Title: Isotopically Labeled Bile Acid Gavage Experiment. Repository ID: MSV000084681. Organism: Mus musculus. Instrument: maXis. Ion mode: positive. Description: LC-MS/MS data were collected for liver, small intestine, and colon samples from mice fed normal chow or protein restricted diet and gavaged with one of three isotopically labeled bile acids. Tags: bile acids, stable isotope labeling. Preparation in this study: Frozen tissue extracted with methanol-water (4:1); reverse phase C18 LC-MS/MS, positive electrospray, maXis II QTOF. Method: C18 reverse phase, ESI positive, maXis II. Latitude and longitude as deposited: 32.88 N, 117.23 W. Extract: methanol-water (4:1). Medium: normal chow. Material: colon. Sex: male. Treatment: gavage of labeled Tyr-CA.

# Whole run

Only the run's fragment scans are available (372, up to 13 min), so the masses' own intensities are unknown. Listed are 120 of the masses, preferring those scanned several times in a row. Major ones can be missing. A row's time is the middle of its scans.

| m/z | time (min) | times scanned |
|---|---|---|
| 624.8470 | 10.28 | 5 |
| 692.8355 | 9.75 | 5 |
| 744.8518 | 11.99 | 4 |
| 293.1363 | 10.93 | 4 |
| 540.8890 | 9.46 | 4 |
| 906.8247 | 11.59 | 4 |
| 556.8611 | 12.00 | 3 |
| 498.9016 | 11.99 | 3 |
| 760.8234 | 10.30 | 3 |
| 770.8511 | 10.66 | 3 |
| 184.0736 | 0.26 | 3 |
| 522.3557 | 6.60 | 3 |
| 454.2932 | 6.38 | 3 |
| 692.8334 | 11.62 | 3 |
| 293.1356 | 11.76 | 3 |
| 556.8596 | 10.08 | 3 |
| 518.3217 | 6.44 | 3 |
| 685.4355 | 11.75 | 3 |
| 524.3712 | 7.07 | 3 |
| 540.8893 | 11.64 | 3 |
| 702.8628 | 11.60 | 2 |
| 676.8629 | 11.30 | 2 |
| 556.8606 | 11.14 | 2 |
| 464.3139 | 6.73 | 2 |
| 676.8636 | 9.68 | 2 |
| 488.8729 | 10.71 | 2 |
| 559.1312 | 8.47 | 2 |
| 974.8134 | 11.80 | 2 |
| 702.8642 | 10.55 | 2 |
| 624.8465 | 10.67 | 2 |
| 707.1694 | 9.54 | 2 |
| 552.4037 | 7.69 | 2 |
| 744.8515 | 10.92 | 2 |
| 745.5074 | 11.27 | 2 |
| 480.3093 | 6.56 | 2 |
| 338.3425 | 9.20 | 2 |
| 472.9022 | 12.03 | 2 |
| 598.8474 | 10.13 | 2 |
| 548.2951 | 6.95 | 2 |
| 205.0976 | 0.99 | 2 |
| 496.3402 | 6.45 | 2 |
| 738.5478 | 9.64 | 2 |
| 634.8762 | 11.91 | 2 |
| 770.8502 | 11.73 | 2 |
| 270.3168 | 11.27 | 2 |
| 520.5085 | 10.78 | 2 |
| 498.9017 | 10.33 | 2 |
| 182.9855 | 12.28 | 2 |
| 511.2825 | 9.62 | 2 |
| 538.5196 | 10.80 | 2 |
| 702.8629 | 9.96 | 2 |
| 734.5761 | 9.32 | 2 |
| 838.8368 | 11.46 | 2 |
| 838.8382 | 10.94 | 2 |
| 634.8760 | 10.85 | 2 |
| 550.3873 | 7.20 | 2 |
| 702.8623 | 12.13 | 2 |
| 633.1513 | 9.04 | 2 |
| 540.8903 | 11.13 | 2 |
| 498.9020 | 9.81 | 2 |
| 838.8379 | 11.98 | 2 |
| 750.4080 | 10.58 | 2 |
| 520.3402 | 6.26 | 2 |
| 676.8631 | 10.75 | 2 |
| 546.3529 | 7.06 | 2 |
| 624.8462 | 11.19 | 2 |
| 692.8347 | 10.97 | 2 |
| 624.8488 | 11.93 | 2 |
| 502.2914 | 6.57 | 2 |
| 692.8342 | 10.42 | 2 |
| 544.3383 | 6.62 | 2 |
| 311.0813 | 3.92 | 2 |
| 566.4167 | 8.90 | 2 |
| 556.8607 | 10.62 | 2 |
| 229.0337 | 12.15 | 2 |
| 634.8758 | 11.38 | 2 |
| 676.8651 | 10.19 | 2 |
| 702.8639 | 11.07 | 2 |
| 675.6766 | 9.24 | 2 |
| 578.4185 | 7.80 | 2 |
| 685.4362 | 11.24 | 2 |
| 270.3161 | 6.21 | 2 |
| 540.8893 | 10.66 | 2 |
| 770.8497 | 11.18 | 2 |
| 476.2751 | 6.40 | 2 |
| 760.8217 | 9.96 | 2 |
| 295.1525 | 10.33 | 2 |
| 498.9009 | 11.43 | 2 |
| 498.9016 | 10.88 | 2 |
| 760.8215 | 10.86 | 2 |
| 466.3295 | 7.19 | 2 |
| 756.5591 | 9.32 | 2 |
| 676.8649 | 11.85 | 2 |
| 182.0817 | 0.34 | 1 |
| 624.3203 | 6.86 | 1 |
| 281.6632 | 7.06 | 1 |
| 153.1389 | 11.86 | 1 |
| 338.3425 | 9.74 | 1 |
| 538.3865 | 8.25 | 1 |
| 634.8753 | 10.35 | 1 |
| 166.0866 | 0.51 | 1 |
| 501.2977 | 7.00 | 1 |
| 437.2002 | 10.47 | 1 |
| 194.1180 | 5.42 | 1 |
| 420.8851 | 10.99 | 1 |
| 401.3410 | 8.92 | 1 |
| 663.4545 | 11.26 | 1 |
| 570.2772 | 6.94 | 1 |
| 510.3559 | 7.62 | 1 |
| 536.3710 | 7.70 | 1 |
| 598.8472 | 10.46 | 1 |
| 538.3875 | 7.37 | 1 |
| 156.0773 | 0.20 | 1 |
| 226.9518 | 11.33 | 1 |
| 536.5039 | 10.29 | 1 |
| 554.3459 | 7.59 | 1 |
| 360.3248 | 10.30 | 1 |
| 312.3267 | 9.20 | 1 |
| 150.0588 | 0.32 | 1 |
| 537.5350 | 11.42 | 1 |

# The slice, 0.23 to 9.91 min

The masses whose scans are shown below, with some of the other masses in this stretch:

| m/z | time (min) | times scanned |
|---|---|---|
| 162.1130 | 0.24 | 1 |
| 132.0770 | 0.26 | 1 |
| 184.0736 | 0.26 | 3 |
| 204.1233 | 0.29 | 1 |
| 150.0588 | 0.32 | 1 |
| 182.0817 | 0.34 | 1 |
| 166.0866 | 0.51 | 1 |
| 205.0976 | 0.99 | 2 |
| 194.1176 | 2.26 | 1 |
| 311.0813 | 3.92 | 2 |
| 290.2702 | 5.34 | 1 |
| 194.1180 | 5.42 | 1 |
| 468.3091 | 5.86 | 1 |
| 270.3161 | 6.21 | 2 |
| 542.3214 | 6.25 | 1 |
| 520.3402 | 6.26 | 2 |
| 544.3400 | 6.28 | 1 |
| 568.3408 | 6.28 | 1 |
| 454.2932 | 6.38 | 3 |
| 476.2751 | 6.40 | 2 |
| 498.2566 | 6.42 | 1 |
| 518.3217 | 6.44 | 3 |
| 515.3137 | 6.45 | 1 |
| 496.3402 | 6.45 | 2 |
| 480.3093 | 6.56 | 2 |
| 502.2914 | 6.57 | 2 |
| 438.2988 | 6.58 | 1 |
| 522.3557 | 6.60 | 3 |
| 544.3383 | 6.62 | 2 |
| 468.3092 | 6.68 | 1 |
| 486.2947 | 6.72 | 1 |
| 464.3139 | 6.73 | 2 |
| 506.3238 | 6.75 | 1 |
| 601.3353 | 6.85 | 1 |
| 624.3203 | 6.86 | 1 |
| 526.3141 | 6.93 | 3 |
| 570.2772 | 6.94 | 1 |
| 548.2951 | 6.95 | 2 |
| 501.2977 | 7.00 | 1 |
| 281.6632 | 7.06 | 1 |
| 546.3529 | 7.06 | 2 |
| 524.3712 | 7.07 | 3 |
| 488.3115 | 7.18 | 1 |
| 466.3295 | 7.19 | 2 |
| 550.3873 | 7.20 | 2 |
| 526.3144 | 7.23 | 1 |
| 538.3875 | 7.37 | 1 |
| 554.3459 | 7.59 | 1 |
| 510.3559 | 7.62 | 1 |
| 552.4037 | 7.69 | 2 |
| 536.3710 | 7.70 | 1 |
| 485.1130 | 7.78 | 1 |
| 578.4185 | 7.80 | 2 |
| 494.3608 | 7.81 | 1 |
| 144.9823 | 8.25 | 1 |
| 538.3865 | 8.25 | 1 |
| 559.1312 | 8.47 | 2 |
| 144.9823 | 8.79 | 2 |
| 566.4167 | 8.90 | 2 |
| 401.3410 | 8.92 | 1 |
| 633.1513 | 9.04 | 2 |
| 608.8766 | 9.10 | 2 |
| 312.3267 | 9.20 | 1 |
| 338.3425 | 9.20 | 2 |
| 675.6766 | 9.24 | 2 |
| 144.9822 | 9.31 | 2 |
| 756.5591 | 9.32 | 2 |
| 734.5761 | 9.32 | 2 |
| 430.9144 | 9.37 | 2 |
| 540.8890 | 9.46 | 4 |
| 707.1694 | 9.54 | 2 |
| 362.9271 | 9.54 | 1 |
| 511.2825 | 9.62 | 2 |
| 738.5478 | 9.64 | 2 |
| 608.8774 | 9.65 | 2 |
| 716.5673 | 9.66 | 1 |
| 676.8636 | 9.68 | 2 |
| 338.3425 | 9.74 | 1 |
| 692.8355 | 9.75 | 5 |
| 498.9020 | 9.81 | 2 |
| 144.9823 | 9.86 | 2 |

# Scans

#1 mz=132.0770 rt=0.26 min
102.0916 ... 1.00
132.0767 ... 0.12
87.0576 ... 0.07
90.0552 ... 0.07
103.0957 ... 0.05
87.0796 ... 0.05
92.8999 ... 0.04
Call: Ion formula probably C4H10N3O2+. Much of the strong signal is not assigned to this ion.

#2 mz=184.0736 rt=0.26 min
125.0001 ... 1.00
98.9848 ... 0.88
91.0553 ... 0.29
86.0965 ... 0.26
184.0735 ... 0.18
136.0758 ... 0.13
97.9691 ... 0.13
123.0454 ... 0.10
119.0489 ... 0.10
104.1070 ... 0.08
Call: Fragments: 125.0001 C2H6O4P+, 98.9848 H4O4P+, 86.0965 C5H12N+. [M]+ of C5H15NO4P: Phosphocholine, C[N+](C)(C)CCOP(=O)([O-])O.
Candidates for C5H14NO4P [M]+, with the chance of each:
Phosphocholine, C[N+](C)(C)CCOP(=O)([O-])O (0.91)
not listed (0.09)

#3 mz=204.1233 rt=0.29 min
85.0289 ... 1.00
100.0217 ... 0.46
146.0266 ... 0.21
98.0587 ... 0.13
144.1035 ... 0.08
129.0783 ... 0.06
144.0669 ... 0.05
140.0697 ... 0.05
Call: Assigned ions: 144.0669 C6H10NO3+, 85.0289 C4H5O2+. The ion is C9H18NO4+.

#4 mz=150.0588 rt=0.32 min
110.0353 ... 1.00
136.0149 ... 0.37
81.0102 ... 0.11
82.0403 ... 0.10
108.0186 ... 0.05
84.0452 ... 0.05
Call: Ion formula probably C5H12NO2S+. Much of the strong signal is not assigned to this ion.

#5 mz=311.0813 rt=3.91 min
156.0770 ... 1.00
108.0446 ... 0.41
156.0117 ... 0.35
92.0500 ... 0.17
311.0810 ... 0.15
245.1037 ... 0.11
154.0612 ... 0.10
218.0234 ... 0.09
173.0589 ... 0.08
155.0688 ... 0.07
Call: Fragments: 245.1037 C12H13N4O2+, 156.0770 C6H10N3O2+, 156.0117 C6H6NO2S+, 154.0612 C6H8N3O2+, 108.0446 C6H6NO+, 92.0500 C6H6N+. [M+H]+ of C12H14N4O4S, probably Sulfadimethoxine, COc1cc(NS(=O)(=O)c2ccc(N)cc2)nc(OC)n1. Likely class: Benzene and substituted derivatives.
Candidates for C12H14N4O4S [M+H]+, with the chance of each:
Sulfadimethoxine, COc1cc(NS(=O)(=O)c2ccc(N)cc2)nc(OC)n1 (0.79)
sulphamoprine, COc1cc(OC)nc(NS(=O)(=O)c2ccc(N)cc2)n1 (0.09)
Sulfadoxine, COc1ncnc(NS(=O)(=O)c2ccc(N)cc2)c1OC (0.05)
not listed (0.07)

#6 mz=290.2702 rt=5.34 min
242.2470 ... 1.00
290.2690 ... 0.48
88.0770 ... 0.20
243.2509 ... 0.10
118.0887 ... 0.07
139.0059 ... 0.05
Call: Ion formula probably C16H36NO3+.

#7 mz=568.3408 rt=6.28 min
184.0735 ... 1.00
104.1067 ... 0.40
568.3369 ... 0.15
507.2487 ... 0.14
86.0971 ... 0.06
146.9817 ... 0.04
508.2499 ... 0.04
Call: Assigned product ions: 184.0735 C5H15NO4P+, 104.1067 C5H14NO+. Likely the lipid LPC 22:6 (C30H50NO7P, [M+H]+).

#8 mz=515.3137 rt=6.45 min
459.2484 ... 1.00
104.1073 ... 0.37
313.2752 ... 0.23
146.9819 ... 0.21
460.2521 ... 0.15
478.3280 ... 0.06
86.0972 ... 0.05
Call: No formula scored well. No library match.

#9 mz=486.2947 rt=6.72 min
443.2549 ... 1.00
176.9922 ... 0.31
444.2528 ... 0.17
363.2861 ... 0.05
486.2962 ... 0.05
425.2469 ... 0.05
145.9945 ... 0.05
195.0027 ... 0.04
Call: Peaks explained: 443.2549 C21H41NaO6P+, 195.0027 C3H9NaO6P+, 176.9922 C3H7NaO5P+. [M+Na]+ of LPE O-18:2, C23H46NO6P.

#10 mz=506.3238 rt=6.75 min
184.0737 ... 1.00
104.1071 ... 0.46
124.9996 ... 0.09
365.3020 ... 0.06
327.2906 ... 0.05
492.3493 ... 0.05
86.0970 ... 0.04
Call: Fragment formulas: 327.2906 C20H39O3+, 184.0737 C5H15NO4P+, 124.9996 C2H6O4P+, 104.1071 C5H14NO+, 86.0970 C5H12N+. The ion is C25H49NO7P+. Likely class: Glycerophospholipids.

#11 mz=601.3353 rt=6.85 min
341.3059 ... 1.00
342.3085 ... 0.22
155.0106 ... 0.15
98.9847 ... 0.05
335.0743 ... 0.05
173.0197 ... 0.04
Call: Peaks explained: 341.3059 C21H41O3+, 335.0743 C9H20O11P+, 155.0106 C3H8O5P+, 98.9847 H4O4P+. Likely the lipid LPI 18:0 (C27H53O12P, [M+H]+).

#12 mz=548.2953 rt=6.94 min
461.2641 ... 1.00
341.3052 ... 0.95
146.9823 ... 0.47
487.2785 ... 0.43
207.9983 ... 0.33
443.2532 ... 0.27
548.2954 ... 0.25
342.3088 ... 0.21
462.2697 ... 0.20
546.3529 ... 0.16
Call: Peaks explained: 461.2641 C21H43NaO7P+, 341.3052 C21H41O3+, 146.9823 C2H5NaO4P+. A weak lead: LPS 18:0, C24H48NO9P, [M+Na]+.

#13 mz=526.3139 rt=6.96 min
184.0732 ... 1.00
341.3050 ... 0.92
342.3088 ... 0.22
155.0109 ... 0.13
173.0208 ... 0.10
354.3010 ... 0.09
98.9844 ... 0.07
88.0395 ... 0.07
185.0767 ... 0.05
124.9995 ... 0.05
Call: Elutes with scan 12, and the two masses fit one molecule, C24H48NO9P, as [M+Na]+ there and [M+H]+ here. Fragments: 341.3050 C21H41O3+, 184.0732 C5H15NO4P+, 155.0109 C3H8O5P+. A weak lead: LPS 18:0, C24H48NO9P, [M+H]+.

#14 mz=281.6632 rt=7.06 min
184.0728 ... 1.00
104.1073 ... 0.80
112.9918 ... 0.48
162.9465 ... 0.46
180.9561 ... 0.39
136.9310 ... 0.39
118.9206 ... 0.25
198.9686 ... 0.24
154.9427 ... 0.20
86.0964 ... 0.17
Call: No formula scored well. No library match.

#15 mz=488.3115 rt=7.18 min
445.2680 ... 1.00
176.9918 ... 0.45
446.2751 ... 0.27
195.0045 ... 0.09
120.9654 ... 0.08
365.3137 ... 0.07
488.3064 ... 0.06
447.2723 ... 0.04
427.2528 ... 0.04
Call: [M+Na]+ of LPE O-18:1, C23H48NO6P. Another ion of the same compound would help confirm this.

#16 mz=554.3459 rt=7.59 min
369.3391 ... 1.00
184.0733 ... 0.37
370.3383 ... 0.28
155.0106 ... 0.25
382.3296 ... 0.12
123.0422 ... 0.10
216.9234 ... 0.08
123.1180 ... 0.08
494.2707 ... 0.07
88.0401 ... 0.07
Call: Ion formula probably C26H53NO9P+. This spectrum alone may not be enough to confirm it.

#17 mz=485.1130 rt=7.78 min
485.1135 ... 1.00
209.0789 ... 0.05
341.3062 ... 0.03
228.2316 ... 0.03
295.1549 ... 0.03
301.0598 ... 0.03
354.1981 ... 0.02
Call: Ion formula probably C23H21F3N2NaO3S+. Another ion of the same compound would help confirm this.

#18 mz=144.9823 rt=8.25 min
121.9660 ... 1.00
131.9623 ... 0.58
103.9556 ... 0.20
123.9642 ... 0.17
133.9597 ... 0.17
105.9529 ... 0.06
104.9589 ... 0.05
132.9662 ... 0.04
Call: Reads as inorganic or metal-containing ion.

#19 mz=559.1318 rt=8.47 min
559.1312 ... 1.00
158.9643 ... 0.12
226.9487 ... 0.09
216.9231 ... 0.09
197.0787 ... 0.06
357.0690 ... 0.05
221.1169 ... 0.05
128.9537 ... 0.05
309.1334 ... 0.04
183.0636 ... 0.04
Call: Ion formula probably C25H27N4O7S2+. A better scan would help confirm this.
Candidates for C25H26N4O7S2 [M+H]+, with the chance of each:
COc1cccc(C=NNC(=O)C2CN(S(=O)(=O)c3ccccc3)CCN2S(=O)(=O)c2ccccc2)c1O (0.25)
not listed (0.75)

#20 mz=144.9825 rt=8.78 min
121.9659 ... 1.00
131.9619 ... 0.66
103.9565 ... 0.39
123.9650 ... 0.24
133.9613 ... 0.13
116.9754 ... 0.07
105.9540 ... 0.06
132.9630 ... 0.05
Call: Reads as inorganic or metal-containing ion.

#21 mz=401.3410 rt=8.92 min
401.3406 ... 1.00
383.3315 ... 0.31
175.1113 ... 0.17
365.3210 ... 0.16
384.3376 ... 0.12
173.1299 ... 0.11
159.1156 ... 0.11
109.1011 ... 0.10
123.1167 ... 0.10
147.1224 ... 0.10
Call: Neutral losses: H2O to 383.3315, 2 H2O to 365.3210. Likely formula C27H44O2 ([M+H]+, ion C27H45O2+). Likely class: Steroids and steroid derivatives.
Candidates for C27H44O2 [M+H]+, with the chance of each:
alfacalcidol, C=C1C(=CC=C2CCCC3(C)C2CCC3C(C)CCCC(C)C)CC(O)CC1O (0.22)
7-Oxocholesterol, CC(C)CCCC(C)C1CCC2C3C(=O)C=C4CC(O)CCC4(C)C3CCC12C (0.13)
cholesta-5,7-dien-3beta,24S-diol, CC(C)C(O)CCC(C)C1CCC2C3=CC=C4CC(O)CCC4(C)C3CCC21C (0.07)
not listed (0.58)

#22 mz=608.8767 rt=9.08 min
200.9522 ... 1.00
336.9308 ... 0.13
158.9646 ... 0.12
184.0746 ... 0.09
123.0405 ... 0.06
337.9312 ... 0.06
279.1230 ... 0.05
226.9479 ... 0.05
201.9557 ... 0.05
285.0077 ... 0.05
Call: Reads as inorganic or metal-containing ion.

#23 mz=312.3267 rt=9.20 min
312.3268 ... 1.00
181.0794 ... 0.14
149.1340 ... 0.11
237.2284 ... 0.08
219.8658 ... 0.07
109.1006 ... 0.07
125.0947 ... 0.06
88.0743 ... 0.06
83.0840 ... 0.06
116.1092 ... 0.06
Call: The ion is C20H42NO+. A better scan would help confirm this.

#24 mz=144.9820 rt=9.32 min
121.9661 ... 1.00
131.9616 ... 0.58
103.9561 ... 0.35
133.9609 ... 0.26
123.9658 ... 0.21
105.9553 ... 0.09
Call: Reads as inorganic or metal-containing ion.

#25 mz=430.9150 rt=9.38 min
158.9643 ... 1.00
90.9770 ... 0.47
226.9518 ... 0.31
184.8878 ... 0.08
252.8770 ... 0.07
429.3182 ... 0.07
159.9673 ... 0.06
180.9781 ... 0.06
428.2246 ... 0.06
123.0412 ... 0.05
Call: Reads as salt cluster ion.

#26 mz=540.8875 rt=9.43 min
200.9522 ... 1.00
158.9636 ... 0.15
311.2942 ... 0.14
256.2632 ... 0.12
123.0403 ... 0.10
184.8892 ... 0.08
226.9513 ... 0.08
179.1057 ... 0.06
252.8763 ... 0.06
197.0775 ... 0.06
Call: Reads as inorganic or metal-containing ion. A better scan would help confirm this.

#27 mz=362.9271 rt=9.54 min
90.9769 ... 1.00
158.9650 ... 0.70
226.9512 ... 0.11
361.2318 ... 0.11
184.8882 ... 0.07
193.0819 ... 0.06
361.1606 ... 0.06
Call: Reads as salt cluster ion.

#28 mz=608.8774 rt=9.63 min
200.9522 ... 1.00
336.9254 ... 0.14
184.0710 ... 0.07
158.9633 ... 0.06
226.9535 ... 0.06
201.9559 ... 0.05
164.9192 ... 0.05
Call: Reads as inorganic or metal-containing ion.

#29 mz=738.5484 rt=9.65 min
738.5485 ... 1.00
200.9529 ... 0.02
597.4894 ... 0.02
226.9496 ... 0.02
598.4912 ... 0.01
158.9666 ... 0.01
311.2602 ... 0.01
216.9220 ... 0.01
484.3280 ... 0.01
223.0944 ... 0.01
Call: Likely the lipid HexCer 34:1;O3 (C40H77NO9, [M+Na]+). Another ion of the same compound would help confirm this.

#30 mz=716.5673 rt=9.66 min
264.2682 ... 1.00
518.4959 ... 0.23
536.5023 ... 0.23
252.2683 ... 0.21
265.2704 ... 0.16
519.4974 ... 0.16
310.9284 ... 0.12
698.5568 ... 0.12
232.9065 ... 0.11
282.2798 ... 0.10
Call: Appears at about the same time as scan 29, and together they fit one molecule, C40H77NO9, as [M+Na]+ there and [M+H]+ here. Neutral losses: H2O to 698.5568, C6H12O6 to 536.5023. Fragment formulas: 518.4959 C34H64NO2+, 264.2682 C18H34N+. Likely the lipid HexCer 34:1;O3 (C40H77NO9, [M+H]+).

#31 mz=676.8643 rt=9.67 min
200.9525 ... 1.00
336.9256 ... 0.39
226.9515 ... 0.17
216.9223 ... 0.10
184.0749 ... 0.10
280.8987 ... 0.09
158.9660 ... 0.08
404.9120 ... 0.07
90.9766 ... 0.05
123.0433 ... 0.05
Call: Reads as inorganic or metal-containing ion.

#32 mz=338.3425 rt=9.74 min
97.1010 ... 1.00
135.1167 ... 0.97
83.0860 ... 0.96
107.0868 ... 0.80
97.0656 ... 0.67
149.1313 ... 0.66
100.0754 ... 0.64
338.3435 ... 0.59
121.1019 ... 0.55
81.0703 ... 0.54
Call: Assigned product ions: 135.1167 C10H15+, 107.0868 C8H11+, 97.1010 C7H13+, 83.0860 C6H11+. Likely formula C22H43NO ([M+H]+, ion C22H44NO+). Likely class: Fatty Acyls.

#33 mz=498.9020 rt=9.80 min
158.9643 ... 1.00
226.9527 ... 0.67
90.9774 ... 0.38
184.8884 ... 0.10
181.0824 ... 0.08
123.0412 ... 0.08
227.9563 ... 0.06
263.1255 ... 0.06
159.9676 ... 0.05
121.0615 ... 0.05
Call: Reads as salt cluster ion.

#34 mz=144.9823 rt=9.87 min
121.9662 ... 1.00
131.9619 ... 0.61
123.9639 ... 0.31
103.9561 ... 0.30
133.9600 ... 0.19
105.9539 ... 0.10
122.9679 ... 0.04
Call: Reads as inorganic or metal-containing ion.

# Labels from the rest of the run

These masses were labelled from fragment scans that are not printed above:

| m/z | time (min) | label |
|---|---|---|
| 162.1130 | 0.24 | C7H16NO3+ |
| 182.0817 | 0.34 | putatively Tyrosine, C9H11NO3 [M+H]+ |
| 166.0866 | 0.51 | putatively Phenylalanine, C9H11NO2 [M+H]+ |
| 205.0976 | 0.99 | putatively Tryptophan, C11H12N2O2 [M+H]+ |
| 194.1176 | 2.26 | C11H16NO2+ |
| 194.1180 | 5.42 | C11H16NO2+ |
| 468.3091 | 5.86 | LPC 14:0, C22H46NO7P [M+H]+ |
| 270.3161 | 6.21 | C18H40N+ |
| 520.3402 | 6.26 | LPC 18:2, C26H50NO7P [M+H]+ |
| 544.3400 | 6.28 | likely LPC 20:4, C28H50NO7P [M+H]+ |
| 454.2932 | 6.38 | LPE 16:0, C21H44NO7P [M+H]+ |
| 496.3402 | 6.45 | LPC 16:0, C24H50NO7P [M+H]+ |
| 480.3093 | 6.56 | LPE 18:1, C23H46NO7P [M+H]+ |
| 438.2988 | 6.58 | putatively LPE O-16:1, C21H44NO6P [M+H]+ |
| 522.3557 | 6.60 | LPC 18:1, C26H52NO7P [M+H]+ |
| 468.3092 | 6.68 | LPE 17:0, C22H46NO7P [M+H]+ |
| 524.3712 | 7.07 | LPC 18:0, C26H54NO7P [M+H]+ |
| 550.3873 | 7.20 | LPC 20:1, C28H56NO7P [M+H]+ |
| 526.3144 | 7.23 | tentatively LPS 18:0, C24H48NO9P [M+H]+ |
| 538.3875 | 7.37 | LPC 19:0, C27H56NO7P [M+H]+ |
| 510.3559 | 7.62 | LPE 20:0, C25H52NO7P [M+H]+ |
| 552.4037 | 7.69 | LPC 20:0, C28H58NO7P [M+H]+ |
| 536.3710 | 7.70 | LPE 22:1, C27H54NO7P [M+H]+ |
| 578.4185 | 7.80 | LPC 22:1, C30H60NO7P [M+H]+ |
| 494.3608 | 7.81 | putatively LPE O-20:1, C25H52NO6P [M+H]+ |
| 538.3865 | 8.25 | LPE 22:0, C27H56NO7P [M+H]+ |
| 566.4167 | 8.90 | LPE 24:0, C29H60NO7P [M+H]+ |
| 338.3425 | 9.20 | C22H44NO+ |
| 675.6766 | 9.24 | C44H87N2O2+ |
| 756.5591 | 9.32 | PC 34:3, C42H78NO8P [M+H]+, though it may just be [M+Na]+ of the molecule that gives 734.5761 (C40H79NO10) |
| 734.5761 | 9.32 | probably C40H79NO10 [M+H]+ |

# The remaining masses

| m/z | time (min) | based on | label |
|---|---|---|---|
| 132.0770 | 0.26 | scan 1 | tentatively C4H10N3O2+ (the spectrum may be mixed) |
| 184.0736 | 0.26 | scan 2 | Phosphocholine, C5H15NO4P [M]+ |
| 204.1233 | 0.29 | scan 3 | C9H18NO4+ |
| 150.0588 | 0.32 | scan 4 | tentatively C5H12NO2S+ (the spectrum may be mixed) |
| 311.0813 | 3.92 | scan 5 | likely Sulfadimethoxine, C12H14N4O4S [M+H]+, often an added standard |
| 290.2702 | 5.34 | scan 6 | tentatively C16H36NO3+ |
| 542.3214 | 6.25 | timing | probably [M+Na]+ of the molecule that gives 520.3402 (LPC 18:2) |
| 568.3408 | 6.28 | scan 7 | likely LPC 22:6, C30H50NO7P [M+H]+ |
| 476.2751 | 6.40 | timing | probably [M+Na]+ of the molecule that gives 454.2932 (LPE 16:0) |
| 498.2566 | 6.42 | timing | probably [M+2Na-H]+ of the molecule that gives 454.2932 (LPE 16:0) |
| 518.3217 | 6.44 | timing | probably [M+Na]+ of the molecule that gives 496.3402 (LPC 16:0) |
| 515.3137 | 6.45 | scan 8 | unassigned |
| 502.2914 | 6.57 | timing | probably [M+Na]+ of the molecule that gives 480.3093 (LPE 18:1) |
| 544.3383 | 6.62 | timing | probably [M+Na]+ of the molecule that gives 522.3557 (LPC 18:1) |
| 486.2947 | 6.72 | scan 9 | LPE O-18:2, C23H46NO6P [M+Na]+ |
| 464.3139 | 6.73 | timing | probably [M+H]+ of the molecule that gives 486.2947 (LPE O-18:2) |
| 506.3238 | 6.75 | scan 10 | C25H49NO7P+ |
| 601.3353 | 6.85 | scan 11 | likely LPI 18:0, C27H53O12P [M+H]+ |
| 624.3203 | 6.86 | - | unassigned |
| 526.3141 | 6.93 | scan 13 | tentatively LPS 18:0, C24H48NO9P [M+H]+ |
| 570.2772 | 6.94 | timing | probably [M+2Na-H]+ of the molecule that gives 526.3141 (tentatively LPS 18:0) |
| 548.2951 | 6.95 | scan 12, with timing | probably [M+Na]+ of the molecule that gives 526.3141 (tentatively LPS 18:0) |
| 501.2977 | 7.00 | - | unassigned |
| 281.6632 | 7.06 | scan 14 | unassigned |
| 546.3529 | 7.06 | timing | probably [M+Na]+ of the molecule that gives 524.3712 (LPC 18:0) |
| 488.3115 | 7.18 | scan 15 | likely LPE O-18:1, C23H48NO6P [M+Na]+ |
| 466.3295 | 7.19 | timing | probably [M+H]+ of the molecule that gives 488.3115 (likely LPE O-18:1) |
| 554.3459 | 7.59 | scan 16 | tentatively C26H53NO9P+ |
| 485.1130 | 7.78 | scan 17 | tentatively C23H21F3N2NaO3S+ |
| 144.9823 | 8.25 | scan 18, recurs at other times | probably an inorganic or metal-containing ion (perhaps background, or a peak's tail) |
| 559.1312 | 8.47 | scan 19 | tentatively C25H27N4O7S2+ |
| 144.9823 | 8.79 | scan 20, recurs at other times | probably an inorganic or metal-containing ion (perhaps background, or a peak's tail) |
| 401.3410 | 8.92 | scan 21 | probably C27H44O2 [M+H]+ |
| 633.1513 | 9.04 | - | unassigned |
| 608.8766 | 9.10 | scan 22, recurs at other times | probably an inorganic or metal-containing ion (perhaps background, or a peak's tail) |
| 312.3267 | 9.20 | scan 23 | probably C20H42NO+ |
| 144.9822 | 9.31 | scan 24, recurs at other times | probably an inorganic or metal-containing ion (perhaps background, or a peak's tail) |
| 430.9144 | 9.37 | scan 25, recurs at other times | probably a salt cluster ion (perhaps background, or a peak's tail) |
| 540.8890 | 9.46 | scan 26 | probably an inorganic or metal-containing ion |
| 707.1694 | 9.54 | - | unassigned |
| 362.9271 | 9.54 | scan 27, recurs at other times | probably a salt cluster ion (perhaps background, or a peak's tail) |
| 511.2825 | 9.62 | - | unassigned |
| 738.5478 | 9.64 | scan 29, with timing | probably [M+Na]+ of the molecule that gives 716.5673 (likely HexCer 34:1;O3) |
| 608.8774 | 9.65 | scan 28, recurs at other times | probably an inorganic or metal-containing ion (perhaps background, or a peak's tail) |
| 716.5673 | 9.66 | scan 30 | likely HexCer 34:1;O3, C40H77NO9 [M+H]+ |
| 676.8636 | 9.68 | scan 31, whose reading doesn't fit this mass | unassigned |
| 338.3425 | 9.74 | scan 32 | probably C22H43NO [M+H]+ |
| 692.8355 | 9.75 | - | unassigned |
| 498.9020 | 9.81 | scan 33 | probably a salt cluster ion |
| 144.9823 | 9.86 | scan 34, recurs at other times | probably an inorganic or metal-containing ion (perhaps background, or a peak's tail) |

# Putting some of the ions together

- At 6.26 min, 2 masses probably come from one molecule, LPC 18:2 (C26H50NO7P): 520.3402 [M+H]+ and 542.3214 [M+Na]+.
- At 6.38 min, 3 masses probably come from one molecule, LPE 16:0 (C21H44NO7P): 454.2932 [M+H]+, 476.2751 [M+Na]+ and 498.2566 [M+2Na-H]+.
- At 6.45 min, 2 masses probably come from one molecule, LPC 16:0 (C24H50NO7P): 496.3402 [M+H]+ and 518.3217 [M+Na]+.
- At 6.56 min, 2 masses probably come from one molecule, LPE 18:1 (C23H46NO7P): 480.3093 [M+H]+ and 502.2914 [M+Na]+.
- At 6.60 min, 2 masses probably come from one molecule, LPC 18:1 (C26H52NO7P): 522.3557 [M+H]+ and 544.3383 [M+Na]+.
- At 6.72 min, 2 masses probably come from one molecule, LPE O-18:2 (C23H46NO6P): 486.2947 [M+Na]+ and 464.3139 [M+H]+.
- At 6.93 min, 3 masses probably come from one molecule, tentatively LPS 18:0 (C24H48NO9P): 526.3141 [M+H]+, 548.2951 [M+Na]+ and 570.2772 [M+2Na-H]+.
- At 7.07 min, 2 masses probably come from one molecule, LPC 18:0 (C26H54NO7P): 524.3712 [M+H]+ and 546.3529 [M+Na]+.
- At 7.18 min, 2 masses probably come from one molecule, likely LPE O-18:1 (C23H48NO6P): 488.3115 [M+Na]+ and 466.3295 [M+H]+.
- At 9.66 min, 2 masses probably come from one molecule, likely HexCer 34:1;O3 (C40H77NO9): 716.5673 [M+H]+ and 738.5478 [M+Na]+.